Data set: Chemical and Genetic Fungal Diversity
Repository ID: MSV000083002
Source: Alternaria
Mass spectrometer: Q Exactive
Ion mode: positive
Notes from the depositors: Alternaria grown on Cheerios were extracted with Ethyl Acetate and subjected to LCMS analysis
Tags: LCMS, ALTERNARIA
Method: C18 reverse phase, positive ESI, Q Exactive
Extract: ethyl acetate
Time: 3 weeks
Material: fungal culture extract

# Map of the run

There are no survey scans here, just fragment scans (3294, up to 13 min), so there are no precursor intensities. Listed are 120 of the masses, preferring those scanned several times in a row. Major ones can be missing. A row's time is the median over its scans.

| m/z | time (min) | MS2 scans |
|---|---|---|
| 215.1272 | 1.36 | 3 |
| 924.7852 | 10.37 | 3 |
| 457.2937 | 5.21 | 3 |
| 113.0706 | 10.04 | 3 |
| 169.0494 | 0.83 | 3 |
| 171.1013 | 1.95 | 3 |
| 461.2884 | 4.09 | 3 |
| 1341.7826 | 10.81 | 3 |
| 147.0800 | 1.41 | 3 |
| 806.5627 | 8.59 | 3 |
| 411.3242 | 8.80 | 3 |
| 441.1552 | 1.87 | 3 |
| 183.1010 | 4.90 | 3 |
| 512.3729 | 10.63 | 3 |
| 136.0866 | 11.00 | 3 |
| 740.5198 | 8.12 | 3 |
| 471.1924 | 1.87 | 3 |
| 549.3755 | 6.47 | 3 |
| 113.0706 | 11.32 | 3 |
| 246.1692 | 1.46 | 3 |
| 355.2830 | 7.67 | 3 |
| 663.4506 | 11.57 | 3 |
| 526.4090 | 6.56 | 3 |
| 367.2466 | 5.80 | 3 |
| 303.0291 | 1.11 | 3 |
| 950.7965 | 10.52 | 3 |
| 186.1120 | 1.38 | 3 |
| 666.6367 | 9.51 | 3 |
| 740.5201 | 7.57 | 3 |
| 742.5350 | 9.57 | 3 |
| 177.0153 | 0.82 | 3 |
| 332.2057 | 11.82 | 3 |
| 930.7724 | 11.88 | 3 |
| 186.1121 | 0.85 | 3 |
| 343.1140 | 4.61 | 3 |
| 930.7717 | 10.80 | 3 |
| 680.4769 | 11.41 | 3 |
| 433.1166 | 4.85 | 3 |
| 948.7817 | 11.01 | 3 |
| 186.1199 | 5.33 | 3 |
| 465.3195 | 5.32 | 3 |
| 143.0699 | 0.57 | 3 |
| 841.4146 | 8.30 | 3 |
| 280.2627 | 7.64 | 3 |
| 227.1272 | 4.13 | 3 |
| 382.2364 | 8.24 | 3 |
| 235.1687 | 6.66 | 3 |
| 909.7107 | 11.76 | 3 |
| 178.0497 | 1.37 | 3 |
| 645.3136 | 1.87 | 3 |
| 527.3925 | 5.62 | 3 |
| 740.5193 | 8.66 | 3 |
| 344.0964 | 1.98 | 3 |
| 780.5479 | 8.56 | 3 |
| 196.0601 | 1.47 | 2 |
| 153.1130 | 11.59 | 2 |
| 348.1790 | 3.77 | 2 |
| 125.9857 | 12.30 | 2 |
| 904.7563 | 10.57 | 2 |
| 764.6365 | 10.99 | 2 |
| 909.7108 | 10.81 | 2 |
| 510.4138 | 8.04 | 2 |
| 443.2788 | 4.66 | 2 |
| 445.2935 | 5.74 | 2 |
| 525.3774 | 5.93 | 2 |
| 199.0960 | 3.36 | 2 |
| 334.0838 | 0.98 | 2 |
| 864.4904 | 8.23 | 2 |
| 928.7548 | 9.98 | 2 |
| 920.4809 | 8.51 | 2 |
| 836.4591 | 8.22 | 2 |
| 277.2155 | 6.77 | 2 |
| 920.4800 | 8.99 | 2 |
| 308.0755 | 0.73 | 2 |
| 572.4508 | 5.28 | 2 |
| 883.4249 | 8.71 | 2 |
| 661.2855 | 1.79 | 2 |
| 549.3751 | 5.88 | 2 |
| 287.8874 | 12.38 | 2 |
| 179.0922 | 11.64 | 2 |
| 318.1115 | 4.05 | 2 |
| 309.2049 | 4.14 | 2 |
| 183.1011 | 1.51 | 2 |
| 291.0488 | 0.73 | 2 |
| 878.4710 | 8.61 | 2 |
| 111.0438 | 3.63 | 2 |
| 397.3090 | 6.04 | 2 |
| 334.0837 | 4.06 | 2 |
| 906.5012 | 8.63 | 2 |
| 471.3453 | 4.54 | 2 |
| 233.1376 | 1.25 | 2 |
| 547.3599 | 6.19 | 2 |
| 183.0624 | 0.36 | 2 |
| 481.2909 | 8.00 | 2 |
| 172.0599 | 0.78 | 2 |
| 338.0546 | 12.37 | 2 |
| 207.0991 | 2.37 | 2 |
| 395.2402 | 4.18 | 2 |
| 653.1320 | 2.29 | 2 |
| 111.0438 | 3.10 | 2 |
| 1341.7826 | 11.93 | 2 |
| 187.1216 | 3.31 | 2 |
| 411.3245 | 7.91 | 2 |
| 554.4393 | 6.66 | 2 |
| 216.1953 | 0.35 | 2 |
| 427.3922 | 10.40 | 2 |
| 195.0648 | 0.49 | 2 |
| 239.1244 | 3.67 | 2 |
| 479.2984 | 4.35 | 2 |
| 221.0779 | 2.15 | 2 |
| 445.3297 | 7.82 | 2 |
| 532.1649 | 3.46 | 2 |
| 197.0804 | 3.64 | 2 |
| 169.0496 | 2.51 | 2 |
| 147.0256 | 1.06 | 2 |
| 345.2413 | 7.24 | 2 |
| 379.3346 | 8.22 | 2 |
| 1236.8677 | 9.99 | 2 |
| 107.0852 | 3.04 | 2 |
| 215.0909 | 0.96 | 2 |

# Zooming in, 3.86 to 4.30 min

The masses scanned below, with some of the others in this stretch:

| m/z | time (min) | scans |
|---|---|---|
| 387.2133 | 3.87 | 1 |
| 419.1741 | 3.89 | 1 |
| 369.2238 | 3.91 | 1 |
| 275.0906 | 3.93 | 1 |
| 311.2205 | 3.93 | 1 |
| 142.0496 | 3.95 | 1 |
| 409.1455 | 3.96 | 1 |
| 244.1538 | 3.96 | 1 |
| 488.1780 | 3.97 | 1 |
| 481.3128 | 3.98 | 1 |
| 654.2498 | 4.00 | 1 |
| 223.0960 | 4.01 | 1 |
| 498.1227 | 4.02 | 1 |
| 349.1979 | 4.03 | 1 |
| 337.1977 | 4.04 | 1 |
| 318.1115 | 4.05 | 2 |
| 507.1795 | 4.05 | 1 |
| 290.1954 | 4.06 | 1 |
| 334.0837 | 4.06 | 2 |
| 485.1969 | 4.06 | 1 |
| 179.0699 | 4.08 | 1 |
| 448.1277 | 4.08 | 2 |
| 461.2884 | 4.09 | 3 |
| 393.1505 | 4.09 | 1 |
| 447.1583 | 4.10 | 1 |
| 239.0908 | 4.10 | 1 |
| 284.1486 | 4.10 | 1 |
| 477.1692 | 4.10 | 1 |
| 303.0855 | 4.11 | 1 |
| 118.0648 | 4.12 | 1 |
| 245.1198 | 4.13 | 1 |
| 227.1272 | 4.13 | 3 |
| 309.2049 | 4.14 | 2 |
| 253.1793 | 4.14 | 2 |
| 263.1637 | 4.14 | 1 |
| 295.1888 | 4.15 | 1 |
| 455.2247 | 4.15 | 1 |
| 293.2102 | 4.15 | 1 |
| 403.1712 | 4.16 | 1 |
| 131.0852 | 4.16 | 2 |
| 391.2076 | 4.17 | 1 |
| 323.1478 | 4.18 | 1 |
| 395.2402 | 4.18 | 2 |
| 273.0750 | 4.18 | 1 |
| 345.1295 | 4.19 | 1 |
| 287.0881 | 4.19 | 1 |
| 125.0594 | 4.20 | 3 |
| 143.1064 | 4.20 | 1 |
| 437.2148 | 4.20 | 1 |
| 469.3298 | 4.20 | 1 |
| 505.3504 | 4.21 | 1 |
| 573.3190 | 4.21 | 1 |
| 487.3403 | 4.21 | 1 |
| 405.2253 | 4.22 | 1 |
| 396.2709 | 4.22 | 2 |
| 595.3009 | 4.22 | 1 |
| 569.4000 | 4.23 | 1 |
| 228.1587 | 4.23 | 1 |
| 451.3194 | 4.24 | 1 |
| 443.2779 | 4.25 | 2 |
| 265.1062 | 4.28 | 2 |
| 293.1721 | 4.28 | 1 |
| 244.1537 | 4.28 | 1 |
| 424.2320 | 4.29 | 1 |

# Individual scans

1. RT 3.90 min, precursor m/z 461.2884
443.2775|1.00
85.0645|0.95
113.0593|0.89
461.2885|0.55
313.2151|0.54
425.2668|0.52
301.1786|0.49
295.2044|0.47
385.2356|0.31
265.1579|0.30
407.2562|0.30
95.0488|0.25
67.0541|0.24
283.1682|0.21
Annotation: Composition C27H41O6+; not identified further.
Fragment ions: 461.2885 C27H41O6+ precursor | 443.2775 C27H39O5+ | 425.2668 C27H37O4+ | 407.2562 C27H35O3+ | 385.2356 C24H33O4+ | 313.2151 C21H29O2+ | 301.1786 C19H25O3+ | 295.2044 C21H27O+ | 283.1682 C19H23O2+ | 113.0593 C6H9O2+ | 95.0488 C6H7O+ | 85.0645 C5H9O+ | 67.0541 C5H7+

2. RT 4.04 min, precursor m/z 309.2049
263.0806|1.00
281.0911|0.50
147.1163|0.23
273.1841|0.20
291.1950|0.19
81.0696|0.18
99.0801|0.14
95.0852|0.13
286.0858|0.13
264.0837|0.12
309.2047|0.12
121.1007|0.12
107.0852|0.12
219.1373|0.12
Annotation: Best ion formula, uncertain: C18H29O4+.

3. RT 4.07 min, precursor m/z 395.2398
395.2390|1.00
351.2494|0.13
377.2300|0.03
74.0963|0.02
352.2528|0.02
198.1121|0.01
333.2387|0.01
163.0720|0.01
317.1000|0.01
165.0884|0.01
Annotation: Ion C20H36NaO6+, likely [M+Na]+ of C20H36O6; structure open.
Fragment ions: 395.2390 C20H36NaO6+ precursor | 377.2300 C20H34NaO5+ | 351.2494 C19H36NaO4+ | 333.2387 C19H34NaO3+ | 165.0884 C8H14NaO2+ | 163.0720 C8H12NaO2+

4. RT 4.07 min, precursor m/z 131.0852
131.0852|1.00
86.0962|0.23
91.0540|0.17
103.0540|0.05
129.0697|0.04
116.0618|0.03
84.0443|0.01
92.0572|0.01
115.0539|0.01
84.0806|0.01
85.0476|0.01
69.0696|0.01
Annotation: Precursor loses C2H4 to 103.0540. By mass alone: 129.0697 C10H9+, 103.0540 C8H7+, 91.0540 C7H7+. Often a marker: 91.0540 (benzyl or tropylium); isomers are possible.

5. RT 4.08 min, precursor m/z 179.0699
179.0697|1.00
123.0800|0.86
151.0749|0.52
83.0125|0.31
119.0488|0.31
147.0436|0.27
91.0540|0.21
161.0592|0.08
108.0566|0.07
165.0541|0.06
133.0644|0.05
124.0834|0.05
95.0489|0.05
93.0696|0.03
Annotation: Composition C10H11O3+; not identified further.
Fragment ions: 179.0697 C10H11O3+ precursor | 165.0541 C9H9O3+ | 161.0592 C10H9O2+ | 151.0749 C9H11O2+ | 147.0436 C9H7O2+ | 133.0644 C9H9O+ | 123.0800 C8H11O+ | 119.0488 C8H7O+ | 95.0489 C6H7O+ | 91.0540 C7H7+ | 83.0125 C4H3O2+

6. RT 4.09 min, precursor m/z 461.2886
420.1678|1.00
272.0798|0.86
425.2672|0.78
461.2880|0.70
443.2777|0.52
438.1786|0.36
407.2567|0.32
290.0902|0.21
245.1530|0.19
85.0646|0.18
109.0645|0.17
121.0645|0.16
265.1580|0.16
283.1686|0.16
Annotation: Composition C27H41O6+; not identified further.
Fragment ions: 461.2880 C27H41O6+ precursor | 443.2777 C27H39O5+ | 425.2672 C27H37O4+ | 407.2567 C27H35O3+ | 283.1686 C19H23O2+ | 245.1530 C16H21O2+ | 121.0645 C8H9O+ | 109.0645 C7H9O+ | 85.0646 C5H9O+

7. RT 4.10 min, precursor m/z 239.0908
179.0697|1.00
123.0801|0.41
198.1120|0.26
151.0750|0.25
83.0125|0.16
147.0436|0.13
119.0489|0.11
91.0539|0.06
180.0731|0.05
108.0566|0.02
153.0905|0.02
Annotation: Ion C12H15O5+, likely [M+H]+ of C12H14O5; structure open. Class: Pyrans.
Fragment ions: 179.0697 C10H11O3+ | 151.0750 C9H11O2+ | 147.0436 C9H7O2+ | 123.0801 C8H11O+ | 119.0489 C8H7O+ | 91.0539 C7H7+ | 83.0125 C4H3O2+
Possible structures for C12H14O5 [M+H]+ (probability): 8-Acetoxy pestalopyrone, COc1cc(C(C)=CCOC(C)=O)oc(=O)c1: 0.05 | Methyl convolvulopyrone, COC(=O)C(C)=Cc1cc(OC)c(C)c(=O)o1: 0.04 | CC(=O)OCC=C(C)c1cc(O)c(C)c(=O)o1 (in silico): 0.03 | other: 0.88

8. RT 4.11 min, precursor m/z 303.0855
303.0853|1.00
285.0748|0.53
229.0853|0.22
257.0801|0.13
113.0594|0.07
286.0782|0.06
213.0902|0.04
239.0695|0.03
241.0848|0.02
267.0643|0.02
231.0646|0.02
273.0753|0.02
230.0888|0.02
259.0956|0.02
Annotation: Ion C16H15O6+, likely [M+H]+ of C16H14O6; structure open.
Fragment ions: 303.0853 C16H15O6+ precursor | 285.0748 C16H13O5+ | 267.0643 C16H11O4+ | 257.0801 C15H13O4+ | 241.0848 C15H13O3+ | 239.0695 C15H11O3+ | 229.0853 C14H13O3+ | 213.0902 C14H13O2+ | 113.0594 C6H9O2+

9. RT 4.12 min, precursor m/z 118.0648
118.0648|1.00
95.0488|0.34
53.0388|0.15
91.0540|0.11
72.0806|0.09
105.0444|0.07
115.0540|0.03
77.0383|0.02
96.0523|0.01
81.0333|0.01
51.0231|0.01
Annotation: Best ion formula, uncertain: C8H8N+.

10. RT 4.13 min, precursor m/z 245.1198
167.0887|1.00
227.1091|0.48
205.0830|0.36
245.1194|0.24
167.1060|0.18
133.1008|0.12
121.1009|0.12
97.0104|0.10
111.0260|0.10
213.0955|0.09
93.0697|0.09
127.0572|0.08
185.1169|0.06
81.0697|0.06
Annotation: Composition C12H21O3S+; not identified further.
Fragment ions: 245.1194 C12H21O3S+ precursor | 227.1091 C12H19O2S+ | 185.1169 C10H17O3+ | 167.1060 C10H15O2+ | 167.0887 C10H15S+ | 133.1008 C10H13+ | 127.0572 C7H11S+ | 111.0260 C6H7S+ | 97.0104 C5H5S+ | 93.0697 C7H9+ | 81.0697 C6H9+

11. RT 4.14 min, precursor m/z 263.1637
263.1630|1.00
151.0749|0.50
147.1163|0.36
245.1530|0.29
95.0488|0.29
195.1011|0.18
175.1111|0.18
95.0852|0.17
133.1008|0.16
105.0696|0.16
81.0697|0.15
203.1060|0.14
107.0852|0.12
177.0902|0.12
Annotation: Composition C16H23O3+; not identified further.
Fragment ions: 263.1630 C16H23O3+ precursor | 245.1530 C16H21O2+ | 203.1060 C13H15O2+ | 195.1011 C11H15O3+ | 177.0902 C11H13O2+ | 175.1111 C12H15O+ | 151.0749 C9H11O2+ | 147.1163 C11H15+ | 133.1008 C10H13+ | 107.0852 C8H11+ | 105.0696 C8H9+ | 95.0852 C7H11+ | 95.0488 C6H7O+ | 81.0697 C6H9+
Possible structures for C16H24O4 [M+H-H2O]+ (probability): CC1CCCC=CC2CC(O)CC2C(O)C=CC(=O)O1: 0.28 | other: 0.72

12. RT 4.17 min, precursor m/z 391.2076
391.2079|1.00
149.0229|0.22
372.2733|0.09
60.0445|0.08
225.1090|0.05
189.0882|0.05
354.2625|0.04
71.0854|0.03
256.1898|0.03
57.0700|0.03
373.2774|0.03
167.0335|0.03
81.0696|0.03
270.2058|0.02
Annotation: Ion C20H32NaO6+, likely [M+Na]+ of C20H32O6; structure open.
Fragment ions: 391.2079 C20H32NaO6+ precursor | 225.1090 C10H18NaO4+ | 189.0882 C10H14NaO2+ | 167.0335 C8H7O4+ | 149.0229 C8H5O3+ | 81.0696 C6H9+ | 71.0854 C5H11+ | 57.0700 C4H9+
Possible structures for C20H32O6 [M+Na]+ (probability): Rhomotoxin, CC1(O)CC23CC(O)C4(O)C(C5OC5C4(C)C)C(C)(O)C2CCC1C3O: 0.10 | other: 0.90

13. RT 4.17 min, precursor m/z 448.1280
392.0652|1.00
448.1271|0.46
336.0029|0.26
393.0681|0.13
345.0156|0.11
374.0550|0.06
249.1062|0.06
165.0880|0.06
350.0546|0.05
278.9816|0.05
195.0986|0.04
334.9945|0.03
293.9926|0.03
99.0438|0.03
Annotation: Likely metal adduct ion.

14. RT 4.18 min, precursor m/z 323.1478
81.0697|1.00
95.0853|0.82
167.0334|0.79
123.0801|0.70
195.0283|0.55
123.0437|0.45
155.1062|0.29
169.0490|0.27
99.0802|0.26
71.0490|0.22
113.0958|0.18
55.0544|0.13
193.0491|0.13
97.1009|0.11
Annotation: [M+H]+ of C17H22O6; best candidate, uncertain: COC1CCCC(C)OC(=O)Cc2cc(O)cc(O)c2C(=O)C1.
Fragment ions: 195.0283 C9H7O5+ | 193.0491 C10H9O4+ | 169.0490 C8H9O4+ | 167.0334 C8H7O4+ | 155.1062 C9H15O2+ | 123.0801 C8H11O+ | 123.0437 C7H7O2+ | 113.0958 C7H13O+ | 99.0802 C6H11O+ | 97.1009 C7H13+ | 95.0853 C7H11+ | 81.0697 C6H9+ | 71.0490 C4H7O+ | 55.0544 C4H7+
Possible structures for C17H22O6 [M+H]+ (probability): COC1CCCC(C)OC(=O)Cc2cc(O)cc(O)c2C(=O)C1: 0.58 | COC1CCC(=O)c2c(O)cc(O)cc2CC(=O)OC(C)CC1: 0.05 | other: 0.37

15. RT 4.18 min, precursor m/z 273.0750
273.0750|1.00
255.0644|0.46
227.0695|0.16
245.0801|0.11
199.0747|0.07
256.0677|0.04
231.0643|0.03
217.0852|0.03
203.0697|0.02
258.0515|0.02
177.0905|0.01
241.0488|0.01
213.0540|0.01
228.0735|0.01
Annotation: Composition C15H13O5+; not identified further.
Fragment ions: 273.0750 C15H13O5+ precursor | 255.0644 C15H11O4+ | 245.0801 C14H13O4+ | 231.0643 C13H11O4+ | 227.0695 C14H11O3+ | 217.0852 C13H13O3+ | 199.0747 C13H11O2+

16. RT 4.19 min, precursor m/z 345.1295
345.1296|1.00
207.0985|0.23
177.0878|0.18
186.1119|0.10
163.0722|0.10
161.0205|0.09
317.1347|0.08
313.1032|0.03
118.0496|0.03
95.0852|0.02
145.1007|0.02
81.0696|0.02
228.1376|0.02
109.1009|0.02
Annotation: Elutes with scan 14, and together they fit one molecule, C17H22O6, as [M+H]+ there and [M+Na]+ here. The ion is then C17H22NaO6+.
Fragment ions: 345.1296 C17H22NaO6+ precursor | 317.1347 C16H22NaO5+ | 313.1032 C16H18NaO5+ | 207.0985 C10H16NaO3+ | 177.0878 C9H14NaO2+ | 163.0722 C8H12NaO2+ | 161.0205 C7H6NaO3+ | 145.1007 C11H13+ | 109.1009 C8H13+ | 95.0852 C7H11+ | 81.0696 C6H9+

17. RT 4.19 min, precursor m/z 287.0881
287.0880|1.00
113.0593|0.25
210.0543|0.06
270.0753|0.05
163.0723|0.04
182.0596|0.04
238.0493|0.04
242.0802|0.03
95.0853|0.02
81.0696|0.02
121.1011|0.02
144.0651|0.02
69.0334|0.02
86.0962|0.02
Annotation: Best ion formula, uncertain: C14H16NaO5+.
Fragment ions: 287.0880 C14H16NaO5+ precursor | 163.0723 C8H12NaO2+ | 113.0593 C6H9O2+ | 95.0853 C7H11+ | 81.0696 C6H9+ | 69.0334 C4H5O+
Possible structures for C14H16O5 [M+Na]+ (probability): Epoxysorbicillinol, CC=CC=CC(=O)C12OC1C(C)(O)C(O)=C(C)C2=O: 0.07 | 2-(2-methylprop-2-enoyloxy)ethyl 4-methoxybenzoate, C=C(C)C(=O)OCCOC(=O)c1ccc(OC)cc1: 0.03 | other: 0.90

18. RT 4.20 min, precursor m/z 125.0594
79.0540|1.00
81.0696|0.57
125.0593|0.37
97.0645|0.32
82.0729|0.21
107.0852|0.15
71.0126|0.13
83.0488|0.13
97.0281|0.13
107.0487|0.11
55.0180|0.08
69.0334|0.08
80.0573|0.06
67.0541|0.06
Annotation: Composition C7H9O2+; not identified further.
Fragment ions: 125.0593 C7H9O2+ precursor | 107.0487 C7H7O+ | 97.0645 C6H9O+ | 97.0281 C5H5O2+ | 83.0488 C5H7O+ | 81.0696 C6H9+ | 79.0540 C6H7+ | 71.0126 C3H3O2+ | 69.0334 C4H5O+ | 67.0541 C5H7+ | 55.0180 C3H3O+

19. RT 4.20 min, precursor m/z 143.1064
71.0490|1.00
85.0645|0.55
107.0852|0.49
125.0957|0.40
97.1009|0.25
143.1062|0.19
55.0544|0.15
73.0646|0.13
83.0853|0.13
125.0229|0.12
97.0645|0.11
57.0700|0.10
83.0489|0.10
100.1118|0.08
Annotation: Composition C8H15O2+; not identified further.
Fragment ions: 143.1062 C8H15O2+ precursor | 125.0957 C8H13O+ | 107.0852 C8H11+ | 97.1009 C7H13+ | 97.0645 C6H9O+ | 85.0645 C5H9O+ | 83.0853 C6H11+ | 83.0489 C5H7O+ | 73.0646 C4H9O+ | 71.0490 C4H7O+ | 57.0700 C4H9+ | 55.0544 C4H7+

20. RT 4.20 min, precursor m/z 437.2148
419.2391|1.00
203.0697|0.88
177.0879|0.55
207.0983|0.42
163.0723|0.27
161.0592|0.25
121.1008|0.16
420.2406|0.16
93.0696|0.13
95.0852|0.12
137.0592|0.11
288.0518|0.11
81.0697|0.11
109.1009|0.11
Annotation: Ion C21H34NaO8+, likely [M+Na]+ of C21H34O8; structure open. This scan alone may not settle the call.
Fragment ions: 207.0983 C10H16NaO3+ | 203.0697 C12H11O3+ | 177.0879 C9H14NaO2+ | 163.0723 C8H12NaO2+ | 161.0592 C10H9O2+ | 137.0592 C8H9O2+ | 109.1009 C8H13+ | 95.0852 C7H11+ | 93.0696 C7H9+ | 81.0697 C6H9+

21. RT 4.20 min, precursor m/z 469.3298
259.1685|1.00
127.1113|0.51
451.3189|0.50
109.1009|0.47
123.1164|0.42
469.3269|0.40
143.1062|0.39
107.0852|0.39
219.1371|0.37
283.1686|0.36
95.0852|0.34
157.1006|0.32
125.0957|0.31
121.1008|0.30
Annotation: Composition C30H45O4+; not identified further.
Fragment ions: 469.3269 C30H45O4+ precursor | 451.3189 C30H43O3+ | 283.1686 C19H23O2+ | 259.1685 C17H23O2+ | 219.1371 C14H19O2+ | 157.1006 C12H13+ | 143.1062 C8H15O2+ | 127.1113 C8H15O+ | 125.0957 C8H13O+ | 123.1164 C9H15+ | 109.1009 C8H13+ | 107.0852 C8H11+ | 95.0852 C7H11+

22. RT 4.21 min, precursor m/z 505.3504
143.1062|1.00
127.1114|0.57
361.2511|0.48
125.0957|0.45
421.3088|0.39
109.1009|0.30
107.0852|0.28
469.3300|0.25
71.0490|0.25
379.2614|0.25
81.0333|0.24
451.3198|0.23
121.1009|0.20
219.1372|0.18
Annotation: Composition C30H49O6+; not identified further.
Fragment ions: 469.3300 C30H45O4+ | 451.3198 C30H43O3+ | 421.3088 C29H41O2+ | 219.1372 C14H19O2+ | 143.1062 C8H15O2+ | 127.1114 C8H15O+ | 125.0957 C8H13O+ | 109.1009 C8H13+ | 107.0852 C8H11+ | 81.0333 C5H5O+ | 71.0490 C4H7O+

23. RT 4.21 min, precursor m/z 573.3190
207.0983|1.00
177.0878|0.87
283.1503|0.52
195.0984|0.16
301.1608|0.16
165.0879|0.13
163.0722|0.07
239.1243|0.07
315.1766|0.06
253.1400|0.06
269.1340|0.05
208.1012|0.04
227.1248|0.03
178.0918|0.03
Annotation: Best ion formula, uncertain: C36H45O6+. This ion alone may not settle the call. Much of the strong signal is not assigned to this ion.

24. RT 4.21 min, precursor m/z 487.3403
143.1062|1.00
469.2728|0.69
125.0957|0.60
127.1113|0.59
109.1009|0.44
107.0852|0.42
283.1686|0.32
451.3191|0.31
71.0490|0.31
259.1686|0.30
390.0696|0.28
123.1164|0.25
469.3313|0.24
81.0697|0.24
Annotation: Composition C30H47O5+; not identified further.
Fragment ions: 469.3313 C30H45O4+ | 451.3191 C30H43O3+ | 283.1686 C19H23O2+ | 259.1686 C17H23O2+ | 143.1062 C8H15O2+ | 127.1113 C8H15O+ | 125.0957 C8H13O+ | 123.1164 C9H15+ | 109.1009 C8H13+ | 107.0852 C8H11+ | 81.0697 C6H9+ | 71.0490 C4H7O+

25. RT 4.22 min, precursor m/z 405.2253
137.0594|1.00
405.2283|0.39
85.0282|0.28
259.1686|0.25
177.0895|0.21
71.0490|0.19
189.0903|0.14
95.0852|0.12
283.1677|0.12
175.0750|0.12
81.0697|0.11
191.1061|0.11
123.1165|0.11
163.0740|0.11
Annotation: Composition C23H33O6+; not identified further.
Fragment ions: 405.2283 C23H33O6+ precursor | 283.1677 C19H23O2+ | 259.1686 C17H23O2+ | 191.1061 C12H15O2+ | 189.0903 C12H13O2+ | 177.0895 C11H13O2+ | 175.0750 C11H11O2+ | 163.0740 C10H11O2+ | 137.0594 C8H9O2+ | 123.1165 C9H15+ | 95.0852 C7H11+ | 85.0282 C4H5O2+ | 81.0697 C6H9+ | 71.0490 C4H7O+

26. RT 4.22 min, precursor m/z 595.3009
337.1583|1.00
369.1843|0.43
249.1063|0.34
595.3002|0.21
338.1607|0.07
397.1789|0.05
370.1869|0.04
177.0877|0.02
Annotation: Best ion formula, uncertain: C36H44NaO6+. This ion alone may not settle the call.
Fragment ions: 595.3002 C36H44NaO6+ precursor | 397.1789 C27H25O3+ | 369.1843 C26H25O2+ | 337.1583 C25H21O+

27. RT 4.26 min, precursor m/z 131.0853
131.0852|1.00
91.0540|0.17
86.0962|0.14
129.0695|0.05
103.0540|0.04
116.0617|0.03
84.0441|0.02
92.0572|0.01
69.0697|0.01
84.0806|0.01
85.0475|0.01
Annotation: Precursor loses C2H4 to 103.0540. By mass alone: 129.0695 C10H9+, 103.0540 C8H7+, 91.0540 C7H7+. Often a marker: 91.0540 (benzyl or tropylium); isomers are possible.

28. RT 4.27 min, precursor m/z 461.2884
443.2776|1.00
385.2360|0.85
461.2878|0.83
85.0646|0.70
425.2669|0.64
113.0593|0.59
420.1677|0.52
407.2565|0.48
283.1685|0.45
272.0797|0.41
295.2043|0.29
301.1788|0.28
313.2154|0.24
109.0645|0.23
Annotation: Composition C27H41O6+; not identified further.
Fragment ions: 461.2878 C27H41O6+ precursor | 443.2776 C27H39O5+ | 425.2669 C27H37O4+ | 407.2565 C27H35O3+ | 385.2360 C24H33O4+ | 313.2154 C21H29O2+ | 301.1788 C19H25O3+ | 295.2043 C21H27O+ | 283.1685 C19H23O2+ | 113.0593 C6H9O2+ | 109.0645 C7H9O+ | 85.0646 C5H9O+

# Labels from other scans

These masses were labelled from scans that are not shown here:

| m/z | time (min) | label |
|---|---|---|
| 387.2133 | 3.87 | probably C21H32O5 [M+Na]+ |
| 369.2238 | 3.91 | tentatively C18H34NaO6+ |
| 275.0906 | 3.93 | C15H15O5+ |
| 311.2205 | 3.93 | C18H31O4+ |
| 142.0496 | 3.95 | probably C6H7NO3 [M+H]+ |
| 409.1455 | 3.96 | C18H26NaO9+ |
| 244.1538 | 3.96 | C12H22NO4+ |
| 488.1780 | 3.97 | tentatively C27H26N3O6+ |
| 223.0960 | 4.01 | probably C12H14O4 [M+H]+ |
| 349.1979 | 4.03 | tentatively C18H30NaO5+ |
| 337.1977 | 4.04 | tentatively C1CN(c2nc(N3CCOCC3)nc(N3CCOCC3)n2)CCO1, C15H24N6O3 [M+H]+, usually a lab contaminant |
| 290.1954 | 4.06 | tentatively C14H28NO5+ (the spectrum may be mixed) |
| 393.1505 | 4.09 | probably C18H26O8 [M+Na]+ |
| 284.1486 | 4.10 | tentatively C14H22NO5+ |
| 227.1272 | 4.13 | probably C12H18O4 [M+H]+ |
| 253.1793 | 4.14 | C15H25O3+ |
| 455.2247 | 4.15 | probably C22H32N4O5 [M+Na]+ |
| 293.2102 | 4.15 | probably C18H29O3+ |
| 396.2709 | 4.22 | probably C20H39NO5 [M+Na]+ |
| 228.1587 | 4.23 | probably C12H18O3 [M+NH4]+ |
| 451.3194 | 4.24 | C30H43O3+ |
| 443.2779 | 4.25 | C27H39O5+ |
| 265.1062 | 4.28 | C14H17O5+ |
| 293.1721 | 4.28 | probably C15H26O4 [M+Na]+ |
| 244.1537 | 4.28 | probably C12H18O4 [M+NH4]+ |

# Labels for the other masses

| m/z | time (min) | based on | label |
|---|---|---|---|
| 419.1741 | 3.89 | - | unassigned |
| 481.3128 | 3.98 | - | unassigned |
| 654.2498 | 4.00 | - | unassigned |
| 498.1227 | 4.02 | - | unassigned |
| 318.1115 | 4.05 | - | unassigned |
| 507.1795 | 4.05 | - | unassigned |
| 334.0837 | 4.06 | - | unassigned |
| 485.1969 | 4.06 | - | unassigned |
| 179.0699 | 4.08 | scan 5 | C10H11O3+ |
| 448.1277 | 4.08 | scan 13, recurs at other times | probably a metal adduct ion (perhaps background, or a peak's tail) |
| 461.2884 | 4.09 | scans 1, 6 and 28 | C27H41O6+ |
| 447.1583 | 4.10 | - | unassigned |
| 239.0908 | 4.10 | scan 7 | probably C12H14O5 [M+H]+ |
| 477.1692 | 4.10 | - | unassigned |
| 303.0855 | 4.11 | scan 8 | probably C16H14O6 [M+H]+ |
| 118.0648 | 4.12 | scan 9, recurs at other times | tentatively C8H8N+ (perhaps background, or a peak's tail) |
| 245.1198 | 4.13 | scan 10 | C12H21O3S+ |
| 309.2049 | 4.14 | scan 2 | tentatively C18H29O4+ |
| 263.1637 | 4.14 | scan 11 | C16H23O3+ |
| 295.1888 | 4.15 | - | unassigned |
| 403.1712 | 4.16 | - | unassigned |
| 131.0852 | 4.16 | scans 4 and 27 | unassigned |
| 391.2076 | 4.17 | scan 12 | probably C20H32O6 [M+Na]+ |
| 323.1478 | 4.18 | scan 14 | tentatively COC1CCCC(C)OC(=O)Cc2cc(O)cc(O)c2C(=O)C1, C17H22O6 [M+H]+ |
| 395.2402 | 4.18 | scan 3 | probably C20H36O6 [M+Na]+ |
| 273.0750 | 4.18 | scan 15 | C15H13O5+ |
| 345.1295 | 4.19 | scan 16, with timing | probably [M+Na]+ of the molecule that gives 323.1478 (tentatively COC1CCCC(C)OC(=O)Cc2cc(O)cc(O)c2C(=O)C1) |
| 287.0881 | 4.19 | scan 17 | tentatively C14H16NaO5+ |
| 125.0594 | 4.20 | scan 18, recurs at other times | C7H9O2+ (perhaps background, or a peak's tail) |
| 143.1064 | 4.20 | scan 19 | C8H15O2+ |
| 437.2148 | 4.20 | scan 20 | probably C21H34O8 [M+Na]+ |
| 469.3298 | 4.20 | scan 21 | C30H45O4+ |
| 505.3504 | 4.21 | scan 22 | C30H49O6+ |
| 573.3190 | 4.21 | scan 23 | tentatively C36H45O6+ (the spectrum may be mixed) |
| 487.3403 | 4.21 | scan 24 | C30H47O5+ |
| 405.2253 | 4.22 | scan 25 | C23H33O6+ |
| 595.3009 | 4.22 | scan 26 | tentatively C36H44NaO6+ |
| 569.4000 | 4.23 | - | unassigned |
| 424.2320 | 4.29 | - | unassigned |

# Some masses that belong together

- At 4.18 min, 2 masses probably come from one molecule, tentatively COC1CCCC(C)OC(=O)Cc2cc(O)cc(O)c2C(=O)C1 (C17H22O6): 323.1478 [M+H]+ and 345.1295 [M+Na]+.